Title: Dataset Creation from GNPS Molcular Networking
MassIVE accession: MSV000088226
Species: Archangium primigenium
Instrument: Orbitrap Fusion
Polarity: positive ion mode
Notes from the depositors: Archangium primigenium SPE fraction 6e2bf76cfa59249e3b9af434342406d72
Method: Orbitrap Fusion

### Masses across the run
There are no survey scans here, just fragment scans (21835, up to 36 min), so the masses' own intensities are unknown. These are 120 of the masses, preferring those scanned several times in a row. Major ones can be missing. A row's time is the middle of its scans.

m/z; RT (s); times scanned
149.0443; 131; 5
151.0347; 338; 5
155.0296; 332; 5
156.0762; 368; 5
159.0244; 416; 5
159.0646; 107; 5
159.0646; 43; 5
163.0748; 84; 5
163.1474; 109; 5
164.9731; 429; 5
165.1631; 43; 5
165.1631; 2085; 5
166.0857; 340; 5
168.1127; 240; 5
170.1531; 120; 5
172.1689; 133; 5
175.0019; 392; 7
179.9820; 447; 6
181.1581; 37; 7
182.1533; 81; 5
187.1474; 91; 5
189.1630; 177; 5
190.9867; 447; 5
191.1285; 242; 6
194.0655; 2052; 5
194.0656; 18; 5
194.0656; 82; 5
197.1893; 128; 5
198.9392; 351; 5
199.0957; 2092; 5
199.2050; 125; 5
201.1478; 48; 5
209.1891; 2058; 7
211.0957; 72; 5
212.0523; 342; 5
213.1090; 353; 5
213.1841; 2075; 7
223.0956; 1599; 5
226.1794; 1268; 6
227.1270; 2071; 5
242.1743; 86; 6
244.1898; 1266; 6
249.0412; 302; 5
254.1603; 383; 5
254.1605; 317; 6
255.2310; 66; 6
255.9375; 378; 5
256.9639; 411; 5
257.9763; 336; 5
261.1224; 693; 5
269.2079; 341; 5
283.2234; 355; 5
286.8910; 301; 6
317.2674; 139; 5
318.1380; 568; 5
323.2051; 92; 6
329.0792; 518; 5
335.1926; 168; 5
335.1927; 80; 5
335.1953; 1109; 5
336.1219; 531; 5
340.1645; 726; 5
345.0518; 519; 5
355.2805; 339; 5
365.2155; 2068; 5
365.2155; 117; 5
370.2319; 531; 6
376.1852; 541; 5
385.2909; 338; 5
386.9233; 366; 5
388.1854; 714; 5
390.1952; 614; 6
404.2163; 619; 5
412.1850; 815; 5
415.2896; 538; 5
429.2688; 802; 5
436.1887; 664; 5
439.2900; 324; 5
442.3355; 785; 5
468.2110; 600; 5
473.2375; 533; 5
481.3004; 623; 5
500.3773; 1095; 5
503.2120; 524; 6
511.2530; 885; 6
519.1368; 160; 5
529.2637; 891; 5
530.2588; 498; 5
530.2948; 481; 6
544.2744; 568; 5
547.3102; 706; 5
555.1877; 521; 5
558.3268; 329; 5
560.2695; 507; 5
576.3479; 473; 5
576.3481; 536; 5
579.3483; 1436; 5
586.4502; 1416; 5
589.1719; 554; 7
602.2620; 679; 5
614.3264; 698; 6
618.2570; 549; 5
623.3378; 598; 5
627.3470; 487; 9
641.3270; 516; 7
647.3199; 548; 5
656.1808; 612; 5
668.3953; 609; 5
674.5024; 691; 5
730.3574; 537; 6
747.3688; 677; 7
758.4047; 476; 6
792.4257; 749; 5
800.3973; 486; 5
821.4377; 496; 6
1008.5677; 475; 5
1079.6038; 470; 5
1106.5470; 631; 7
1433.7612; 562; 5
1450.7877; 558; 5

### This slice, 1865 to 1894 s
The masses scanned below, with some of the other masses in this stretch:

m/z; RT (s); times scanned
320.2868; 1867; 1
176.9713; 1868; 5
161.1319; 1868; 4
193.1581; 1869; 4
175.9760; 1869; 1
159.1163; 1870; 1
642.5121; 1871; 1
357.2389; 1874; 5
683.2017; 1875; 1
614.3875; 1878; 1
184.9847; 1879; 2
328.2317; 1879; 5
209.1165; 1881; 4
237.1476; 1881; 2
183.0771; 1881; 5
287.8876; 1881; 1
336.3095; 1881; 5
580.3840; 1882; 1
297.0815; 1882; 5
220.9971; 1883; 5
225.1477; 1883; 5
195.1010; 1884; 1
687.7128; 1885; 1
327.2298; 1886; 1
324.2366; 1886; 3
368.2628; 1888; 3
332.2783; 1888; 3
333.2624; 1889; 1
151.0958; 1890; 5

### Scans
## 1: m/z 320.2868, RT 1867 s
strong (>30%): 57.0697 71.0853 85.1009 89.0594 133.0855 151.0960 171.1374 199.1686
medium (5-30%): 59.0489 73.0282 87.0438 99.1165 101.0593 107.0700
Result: Tentatively Triethylene Glycol Monododecyl Ether, CCCCCCCCCCCCOCCOCCOCCO or a related isomer (C18H38O4, [M+H]+). Estimated probability 0.64. Class: Organooxygen compounds. The selected precursor is its M+1 isotope peak.

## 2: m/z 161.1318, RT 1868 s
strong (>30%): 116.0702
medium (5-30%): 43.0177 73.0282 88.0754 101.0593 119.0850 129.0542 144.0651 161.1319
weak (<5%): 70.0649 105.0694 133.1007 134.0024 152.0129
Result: The ion is C12H17+. Possibly formed in the source. Some main peaks are unassigned, so the spectrum may be mixed.

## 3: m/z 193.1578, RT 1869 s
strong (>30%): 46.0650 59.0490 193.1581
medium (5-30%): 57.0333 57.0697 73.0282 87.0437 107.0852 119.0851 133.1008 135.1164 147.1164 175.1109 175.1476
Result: Likely formula C13H20O ([M+H]+, ion C13H21O+). Estimated probability 0.80.
Annotated peaks: 193.1581: C13H21O+ (precursor); 175.1476: C13H19+ loss of H2O; 147.1164: C11H15+ loss of C2H6O; 135.1164: C10H15+ loss of C3H6O; 133.1008: C10H13+ loss of C3H8O; 119.0851: C9H11+ loss of C4H10O; 107.0852: C8H11+ loss of C5H10O; 59.0490: C3H7O+; 57.0697: C4H9+; 57.0333: C3H5O+

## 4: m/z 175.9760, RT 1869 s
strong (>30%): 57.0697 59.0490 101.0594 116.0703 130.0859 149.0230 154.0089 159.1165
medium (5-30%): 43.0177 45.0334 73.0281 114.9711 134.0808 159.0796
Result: Low-mass fragments fit 43.0177 C2H3O+. No formula scored well. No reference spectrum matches.

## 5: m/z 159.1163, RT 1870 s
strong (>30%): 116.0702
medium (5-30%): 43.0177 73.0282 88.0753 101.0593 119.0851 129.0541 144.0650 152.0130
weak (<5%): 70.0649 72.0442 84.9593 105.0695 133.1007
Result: Best ion formula, uncertain: C12H15+. Possibly formed in the source. Some main peaks are unassigned, so the spectrum may be mixed.

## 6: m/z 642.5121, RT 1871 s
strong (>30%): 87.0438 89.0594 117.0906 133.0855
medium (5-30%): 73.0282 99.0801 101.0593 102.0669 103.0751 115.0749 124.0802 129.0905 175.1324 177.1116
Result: Likely formula C33H68O10 ([M+NH4]+, ion C33H72NO10+). Estimated probability 0.95.
Annotated peaks: 177.1116: C8H17O4+; 175.1324: C9H19O3+; 133.0855: C6H13O3+; 129.0905: C7H13O2+; 117.0906: C6H13O2+; 115.0749: C6H11O2+; 103.0751: C5H11O2+; 101.0593: C5H9O2+; 99.0801: C6H11O+; 89.0594: C4H9O2+; 87.0438: C4H7O2+; 73.0282: C3H5O2+

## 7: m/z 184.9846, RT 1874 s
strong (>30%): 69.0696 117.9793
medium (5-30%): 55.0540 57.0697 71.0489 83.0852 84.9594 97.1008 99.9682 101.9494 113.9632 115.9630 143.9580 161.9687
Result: No formula scored well. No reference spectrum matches.

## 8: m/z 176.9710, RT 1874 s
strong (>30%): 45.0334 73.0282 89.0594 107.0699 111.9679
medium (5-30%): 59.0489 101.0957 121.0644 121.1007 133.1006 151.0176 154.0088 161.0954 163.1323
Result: No formula scored well. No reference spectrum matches.

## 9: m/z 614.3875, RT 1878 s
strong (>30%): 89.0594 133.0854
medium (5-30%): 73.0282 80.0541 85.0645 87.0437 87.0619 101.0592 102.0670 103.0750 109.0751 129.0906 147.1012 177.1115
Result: Ranked ion formulas (unconfirmed): C32H56NO10+, score 0.73. The first would be C32H52O10 as [M+NH4]+. If C32H56NO10+: assigned ions: 177.1115 C8H17O4+, 147.1012 C7H15O3+, 133.0854 C6H13O3+, 129.0906 C7H13O2+, 103.0750 C5H11O2+, 101.0592 C5H9O2+, 89.0594 C4H9O2+, 87.0437 C4H7O2+, 85.0645 C5H9O+, 73.0282 C3H5O2+. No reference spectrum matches.

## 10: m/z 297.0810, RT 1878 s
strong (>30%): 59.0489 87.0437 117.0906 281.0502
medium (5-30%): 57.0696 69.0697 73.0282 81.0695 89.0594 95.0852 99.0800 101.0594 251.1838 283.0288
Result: Low-mass fragments fit 101.0594 C5H9O2+, 95.0852 C7H11+, 89.0594 C4H9O2+, 87.0437 C4H7O2+, 81.0695 C6H9+, 73.0282 C3H5O2+, 69.0697 C5H9+, 59.0489 C3H7O+, 57.0696 C4H9+. No formula scored well. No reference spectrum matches.

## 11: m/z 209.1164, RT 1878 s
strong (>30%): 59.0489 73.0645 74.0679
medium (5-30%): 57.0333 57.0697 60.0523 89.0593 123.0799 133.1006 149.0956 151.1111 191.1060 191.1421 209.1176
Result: Likely formula C12H16O3 ([M+H]+, ion C12H17O3+). Estimated probability 0.86.
Annotated peaks: 209.1176: C12H17O3+ (precursor); 191.1060: C12H15O2+ loss of H2O; 151.1111: C10H15O+ loss of C2H2O2; 149.0956: C10H13O+ loss of C2H4O2; 133.1006: C10H13+ loss of C2H4O3; 123.0799: C8H11O+ loss of C4H6O2; 73.0645: C4H9O+; 59.0489: C3H7O+; 57.0697: C4H9+; 57.0333: C3H5O+

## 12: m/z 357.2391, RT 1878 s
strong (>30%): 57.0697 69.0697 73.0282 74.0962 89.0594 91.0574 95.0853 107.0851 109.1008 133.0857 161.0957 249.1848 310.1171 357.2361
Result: [M+K]+ of C18H38O4; probably Triethylene Glycol Monododecyl Ether, CCCCCCCCCCCCOCCOCCOCCO or a near isomer. Another ion of the same compound would help confirm this. Estimated probability 0.79.
Annotated peaks: 357.2361: C18H38KO4+ (precursor); 109.1008: C8H13+; 107.0851: C8H11+; 95.0853: C7H11+; 73.0282: C3H5O2+; 69.0697: C5H9+; 57.0697: C4H9+

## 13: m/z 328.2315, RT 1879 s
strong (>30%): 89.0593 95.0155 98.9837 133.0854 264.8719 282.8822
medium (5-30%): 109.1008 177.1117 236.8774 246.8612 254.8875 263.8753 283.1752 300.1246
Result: Best ion formula, uncertain: C14H34NO7+. Some main peaks are unassigned, so the spectrum may be mixed.

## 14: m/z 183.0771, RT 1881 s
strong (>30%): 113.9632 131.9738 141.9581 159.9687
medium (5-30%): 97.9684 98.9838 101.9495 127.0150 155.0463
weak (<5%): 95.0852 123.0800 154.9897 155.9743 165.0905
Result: Best ion formula, uncertain: C6H16O4P+. Some main peaks are unassigned, so the spectrum may be mixed.

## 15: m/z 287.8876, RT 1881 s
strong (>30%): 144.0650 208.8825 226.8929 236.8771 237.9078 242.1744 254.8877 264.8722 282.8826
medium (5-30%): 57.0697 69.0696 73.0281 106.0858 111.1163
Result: Low-mass fragments fit 73.0281 C3H5O2+, 69.0696 C5H9+, 57.0697 C4H9+. No formula scored well. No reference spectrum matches.

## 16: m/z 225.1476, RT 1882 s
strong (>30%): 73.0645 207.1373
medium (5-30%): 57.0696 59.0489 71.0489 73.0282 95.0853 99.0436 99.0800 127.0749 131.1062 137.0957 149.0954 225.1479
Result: The ion is C13H21O3+. Estimated probability 1.00.
Annotated peaks: 225.1479: C13H21O3+ (precursor); 207.1373: C13H19O2+ loss of H2O; 149.0954: C10H13O+ loss of C3H8O2; 137.0957: C9H13O+ loss of C4H8O2; 131.1062: C7H15O2+ loss of C6H6O; 127.0749: C7H11O2+ loss of C6H10O; 99.0800: C6H11O+; 99.0436: C5H7O2+; 95.0853: C7H11+; 73.0645: C4H9O+; 73.0282: C3H5O2+; 71.0489: C4H7O+; 59.0489: C3H7O+; 57.0696: C4H9+

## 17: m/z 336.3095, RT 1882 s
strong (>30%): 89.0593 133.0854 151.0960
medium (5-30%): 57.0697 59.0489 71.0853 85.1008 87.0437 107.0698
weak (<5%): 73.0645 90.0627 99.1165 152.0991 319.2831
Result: [M+NH4]+ of C18H38O4: Triethylene Glycol Monododecyl Ether, CCCCCCCCCCCCOCCOCCOCCO, or an isomer much like it. Estimated probability 0.91.
Annotated peaks: 319.2831: C18H39O4+ loss of NH3; 151.0960: C6H15O4+; 107.0698: C4H11O3+; 87.0437: C4H7O2+; 85.1008: C6H13+; 71.0853: C5H11+; 59.0489: C3H7O+; 57.0697: C4H9+
Structure candidates for C18H38O4 [M+NH4]+, most likely first: 34% Triethylene Glycol Monododecyl Ether, CCCCCCCCCCCCOCCOCCOCCO; 6% 2-[2-[2-(10-methylundecoxy)ethoxy]ethoxy]ethanol, CC(C)CCCCCCCCCOCCOCCOCCO; 5% 2-[2-[2-(3-methylundecoxy)ethoxy]ethoxy]ethanol, CCCCCCCCC(C)CCOCCOCCOCCO; 4% 2-[2-[2-(9-methylundecoxy)ethoxy]ethoxy]ethanol, CCC(C)CCCCCCCCOCCOCCOCCO; 3% 2-[2-[2-(5-methylundecoxy)ethoxy]ethoxy]ethanol, CCCCCCC(C)CCCCOCCOCCOCCO; 48% other

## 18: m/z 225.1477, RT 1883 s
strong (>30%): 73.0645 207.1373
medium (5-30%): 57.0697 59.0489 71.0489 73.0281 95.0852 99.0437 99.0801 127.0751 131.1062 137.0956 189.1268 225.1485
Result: The ion is C13H21O3+. Estimated probability 1.00.
Annotated peaks: 225.1485: C13H21O3+ (precursor); 207.1373: C13H19O2+ loss of H2O; 189.1268: C13H17O+ loss of 2 H2O; 137.0956: C9H13O+ loss of C4H8O2; 131.1062: C7H15O2+ loss of C6H6O; 127.0751: C7H11O2+ loss of C6H10O; 99.0801: C6H11O+; 99.0437: C5H7O2+; 95.0852: C7H11+; 73.0645: C4H9O+; 73.0281: C3H5O2+; 71.0489: C4H7O+; 59.0489: C3H7O+; 57.0697: C4H9+

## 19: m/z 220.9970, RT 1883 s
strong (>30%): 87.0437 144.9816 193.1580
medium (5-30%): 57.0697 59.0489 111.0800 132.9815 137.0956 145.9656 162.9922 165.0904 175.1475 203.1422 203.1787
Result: Mass differences fit C2H5NO2 to 145.9656. No formula scored well. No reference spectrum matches.

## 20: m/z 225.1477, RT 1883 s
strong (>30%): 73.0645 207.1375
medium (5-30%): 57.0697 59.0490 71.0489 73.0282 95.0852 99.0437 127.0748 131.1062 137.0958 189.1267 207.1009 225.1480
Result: The ion is C13H21O3+. Estimated probability 1.00.
Annotated peaks: 225.1480: C13H21O3+ (precursor); 207.1375: C13H19O2+ loss of H2O; 189.1267: C13H17O+ loss of 2 H2O; 137.0958: C9H13O+ loss of C4H8O2; 131.1062: C7H15O2+ loss of C6H6O; 127.0748: C7H11O2+ loss of C6H10O; 99.0437: C5H7O2+; 95.0852: C7H11+; 73.0645: C4H9O+; 73.0282: C3H5O2+; 71.0489: C4H7O+; 59.0490: C3H7O+; 57.0697: C4H9+

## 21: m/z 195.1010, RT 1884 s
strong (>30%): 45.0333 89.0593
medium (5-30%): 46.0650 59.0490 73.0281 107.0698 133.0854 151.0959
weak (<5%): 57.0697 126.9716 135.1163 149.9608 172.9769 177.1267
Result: The ion is C11H15O3+. Estimated probability 1.00.
Annotated peaks: 107.0698: C4H11O3+ loss of C7H4; 73.0281: C3H5O2+; 59.0490: C3H7O+; 45.0333: C2H5O+

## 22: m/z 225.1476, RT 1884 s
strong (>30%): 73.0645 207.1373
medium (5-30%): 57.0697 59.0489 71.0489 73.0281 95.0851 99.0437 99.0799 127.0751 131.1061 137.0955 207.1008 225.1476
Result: The ion is C13H21O3+. Estimated probability 1.00.
Annotated peaks: 225.1476: C13H21O3+ (precursor); 207.1373: C13H19O2+ loss of H2O; 137.0955: C9H13O+ loss of C4H8O2; 131.1061: C7H15O2+ loss of C6H6O; 127.0751: C7H11O2+ loss of C6H10O; 99.0799: C6H11O+; 99.0437: C5H7O2+; 95.0851: C7H11+; 73.0645: C4H9O+; 73.0281: C3H5O2+; 71.0489: C4H7O+; 59.0489: C3H7O+; 57.0697: C4H9+

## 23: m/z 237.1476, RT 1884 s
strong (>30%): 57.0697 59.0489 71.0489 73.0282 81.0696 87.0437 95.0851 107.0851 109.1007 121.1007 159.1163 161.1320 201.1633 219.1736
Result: Likely formula C14H20O3 ([M+H]+, ion C14H21O3+). Estimated probability 0.96.
Annotated peaks: 161.1320: C12H17+ loss of C2H4O3; 159.1163: C12H15+ loss of C2H6O3; 121.1007: C9H13+; 109.1007: C8H13+; 107.0851: C8H11+; 95.0851: C7H11+; 87.0437: C4H7O2+; 81.0696: C6H9+; 73.0282: C3H5O2+; 71.0489: C4H7O+; 59.0489: C3H7O+; 57.0697: C4H9+

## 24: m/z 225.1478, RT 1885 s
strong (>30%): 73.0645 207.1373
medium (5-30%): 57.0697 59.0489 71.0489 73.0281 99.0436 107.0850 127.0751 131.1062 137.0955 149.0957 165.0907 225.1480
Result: The ion is C13H21O3+. Estimated probability 1.00.
Annotated peaks: 225.1480: C13H21O3+ (precursor); 207.1373: C13H19O2+ loss of H2O; 165.0907: C10H13O2+ loss of C3H8O; 149.0957: C10H13O+ loss of C3H8O2; 137.0955: C9H13O+ loss of C4H8O2; 131.1062: C7H15O2+ loss of C6H6O; 127.0751: C7H11O2+ loss of C6H10O; 107.0850: C8H11+; 99.0436: C5H7O2+; 73.0645: C4H9O+; 73.0281: C3H5O2+; 71.0489: C4H7O+; 59.0489: C3H7O+; 57.0697: C4H9+

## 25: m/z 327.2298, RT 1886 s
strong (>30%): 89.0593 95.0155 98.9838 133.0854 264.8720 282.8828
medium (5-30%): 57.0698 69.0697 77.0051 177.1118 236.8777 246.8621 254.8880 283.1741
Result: Low-mass fragments fit 89.0593 C4H9O2+, 69.0697 C5H9+, 57.0698 C4H9+. Often a marker: 89.0593 (polyethylene glycol unit); isomers are possible. No formula scored well. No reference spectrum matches.

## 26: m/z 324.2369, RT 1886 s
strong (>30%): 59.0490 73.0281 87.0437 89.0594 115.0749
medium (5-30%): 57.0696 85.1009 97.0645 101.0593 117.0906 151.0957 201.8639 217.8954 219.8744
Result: Likely formula C15H30O6 ([M+NH4]+, ion C15H34NO6+). Estimated probability 0.94.
Annotated peaks: 151.0957: C6H15O4+; 117.0906: C6H13O2+; 115.0749: C6H11O2+; 101.0593: C5H9O2+; 97.0645: C6H9O+; 89.0594: C4H9O2+; 87.0437: C4H7O2+; 85.1009: C6H13+; 73.0281: C3H5O2+; 59.0490: C3H7O+; 57.0696: C4H9+

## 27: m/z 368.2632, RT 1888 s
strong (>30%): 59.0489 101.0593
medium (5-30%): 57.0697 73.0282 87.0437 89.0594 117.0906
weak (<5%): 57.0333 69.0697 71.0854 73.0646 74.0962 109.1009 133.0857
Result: Likely formula C17H34O7 ([M+NH4]+, ion C17H38NO7+). Estimated probability 0.92.
Annotated peaks: 117.0906: C6H13O2+; 101.0593: C5H9O2+; 89.0594: C4H9O2+; 87.0437: C4H7O2+; 73.0282: C3H5O2+; 59.0489: C3H7O+; 57.0697: C4H9+

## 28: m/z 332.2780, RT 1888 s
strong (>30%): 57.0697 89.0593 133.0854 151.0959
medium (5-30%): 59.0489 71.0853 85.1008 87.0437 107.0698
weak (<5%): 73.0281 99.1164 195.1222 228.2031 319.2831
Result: Ranked ion formulas (unconfirmed): C18H38NO4+, score 0.78. The first would be C18H34O4 as [M+NH4]+. If C18H38NO4+: assigned ions: 151.0959 C6H15O4+, 107.0698 C4H11O3+, 87.0437 C4H7O2+, 85.1008 C6H13+, 71.0853 C5H11+, 59.0489 C3H7O+, 57.0697 C4H9+. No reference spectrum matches.

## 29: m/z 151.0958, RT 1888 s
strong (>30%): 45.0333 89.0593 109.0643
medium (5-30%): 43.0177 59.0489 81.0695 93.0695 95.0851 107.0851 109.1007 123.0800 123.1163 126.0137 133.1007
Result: The ion is C6H15O4+. Possibly formed in the source. Estimated probability 1.00.
Annotated peaks: 89.0593: C4H9O2+ loss of C2H6O2; 59.0489: C3H7O+ loss of C3H8O3; 45.0333: C2H5O+; 43.0177: C2H3O+

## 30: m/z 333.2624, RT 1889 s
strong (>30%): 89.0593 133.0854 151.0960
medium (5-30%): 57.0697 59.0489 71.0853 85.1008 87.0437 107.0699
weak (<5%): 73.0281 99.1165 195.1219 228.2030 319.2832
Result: The ion is C18H37O5+. Estimated probability 0.99.
Annotated peaks: 151.0960: C6H15O4+; 107.0699: C4H11O3+; 87.0437: C4H7O2+; 85.1008: C6H13+; 71.0853: C5H11+; 59.0489: C3H7O+; 57.0697: C4H9+
Structure candidates, most likely first: 17% 2-[2-[2-[2-[(E)-dec-1-enoxy]ethoxy]ethoxy]ethoxy]ethanol, CCCCCCCCC=COCCOCCOCCOCCO as [M+H]+; 13% 3,6,9,12,15-Pentaoxatricosan-1-ol, CCCCCCCCOCCOCCOCCOCCOCCO as [M+H-H2O]+; 70% other

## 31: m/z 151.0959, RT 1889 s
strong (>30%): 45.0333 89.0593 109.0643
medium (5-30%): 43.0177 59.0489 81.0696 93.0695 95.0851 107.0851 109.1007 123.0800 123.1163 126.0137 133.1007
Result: The ion is C6H15O4+. Possibly formed in the source. Estimated probability 1.00.
Annotated peaks: 89.0593: C4H9O2+ loss of C2H6O2; 59.0489: C3H7O+ loss of C3H8O3; 45.0333: C2H5O+; 43.0177: C2H3O+

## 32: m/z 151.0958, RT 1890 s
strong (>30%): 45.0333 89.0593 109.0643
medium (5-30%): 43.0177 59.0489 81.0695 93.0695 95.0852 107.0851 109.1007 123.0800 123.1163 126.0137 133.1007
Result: The ion is C6H15O4+. Possibly formed in the source. Estimated probability 1.00.
Annotated peaks: 89.0593: C4H9O2+ loss of C2H6O2; 59.0489: C3H7O+ loss of C3H8O3; 45.0333: C2H5O+; 43.0177: C2H3O+

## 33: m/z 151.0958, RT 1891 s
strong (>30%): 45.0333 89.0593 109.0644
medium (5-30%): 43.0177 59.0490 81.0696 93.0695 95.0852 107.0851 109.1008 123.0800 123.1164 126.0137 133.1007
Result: The ion is C6H15O4+. Possibly formed in the source. Estimated probability 1.00.
Annotated peaks: 89.0593: C4H9O2+ loss of C2H6O2; 59.0490: C3H7O+ loss of C3H8O3; 45.0333: C2H5O+; 43.0177: C2H3O+

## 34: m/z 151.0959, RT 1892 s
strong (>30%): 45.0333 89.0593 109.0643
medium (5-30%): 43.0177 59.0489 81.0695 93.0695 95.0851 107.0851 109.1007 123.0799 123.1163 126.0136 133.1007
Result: The ion is C6H15O4+. Possibly formed in the source. Estimated probability 1.00.
Annotated peaks: 89.0593: C4H9O2+ loss of C2H6O2; 59.0489: C3H7O+ loss of C3H8O3; 45.0333: C2H5O+; 43.0177: C2H3O+

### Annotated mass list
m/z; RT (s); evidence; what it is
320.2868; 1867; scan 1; perhaps an isotope peak of C18H39O4+
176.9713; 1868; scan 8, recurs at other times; unassigned (perhaps background, or a peak's tail)
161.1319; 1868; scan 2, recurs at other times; probably C12H17+ (the spectrum may be mixed) (perhaps background, or a peak's tail)
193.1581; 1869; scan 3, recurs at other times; probably C13H20O [M+H]+ (perhaps background, or a peak's tail)
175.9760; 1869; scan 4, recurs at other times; unassigned (perhaps background, or a peak's tail)
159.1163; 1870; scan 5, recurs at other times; tentatively C12H15+ (the spectrum may be mixed) (perhaps background, or a peak's tail)
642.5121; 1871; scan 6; probably C33H68O10 [M+NH4]+
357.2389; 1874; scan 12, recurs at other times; likely Triethylene Glycol Monododecyl Ether or an isomer, C18H38O4 [M+K]+, usually a lab contaminant (perhaps background, or a peak's tail)
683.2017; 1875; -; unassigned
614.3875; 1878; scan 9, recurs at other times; unassigned (perhaps background, or a peak's tail)
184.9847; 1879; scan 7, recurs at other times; unassigned (perhaps background, or a peak's tail)
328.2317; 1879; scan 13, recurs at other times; tentatively C14H34NO7+ (the spectrum may be mixed) (perhaps background, or a peak's tail)
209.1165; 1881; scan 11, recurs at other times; probably C12H16O3 [M+H]+ (perhaps background, or a peak's tail)
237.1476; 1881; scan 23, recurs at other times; probably C14H20O3 [M+H]+ (perhaps background, or a peak's tail)
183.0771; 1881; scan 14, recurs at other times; tentatively C6H16O4P+ (the spectrum may be mixed) (perhaps background, or a peak's tail)
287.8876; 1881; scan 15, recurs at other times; unassigned (perhaps background, or a peak's tail)
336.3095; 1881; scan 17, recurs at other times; Triethylene Glycol Monododecyl Ether or an isomer, C18H38O4 [M+NH4]+, usually a lab contaminant (perhaps background, or a peak's tail)
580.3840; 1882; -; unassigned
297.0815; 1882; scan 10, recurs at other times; unassigned (perhaps background, or a peak's tail)
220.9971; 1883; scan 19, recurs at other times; unassigned (perhaps background, or a peak's tail)
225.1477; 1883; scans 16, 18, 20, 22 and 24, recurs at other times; C13H21O3+ (perhaps background, or a peak's tail)
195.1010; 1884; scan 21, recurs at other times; C11H15O3+ (perhaps background, or a peak's tail)
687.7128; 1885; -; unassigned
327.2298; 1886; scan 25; unassigned
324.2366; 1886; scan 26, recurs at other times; probably C15H30O6 [M+NH4]+ (perhaps background, or a peak's tail)
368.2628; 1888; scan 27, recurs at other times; probably C17H34O7 [M+NH4]+ (perhaps background, or a peak's tail)
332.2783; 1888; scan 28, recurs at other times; unassigned (perhaps background, or a peak's tail)
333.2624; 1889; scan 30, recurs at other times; C18H37O5+ (perhaps background, or a peak's tail)
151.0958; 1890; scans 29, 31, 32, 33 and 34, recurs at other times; C6H15O4+ (perhaps background, or a peak's tail)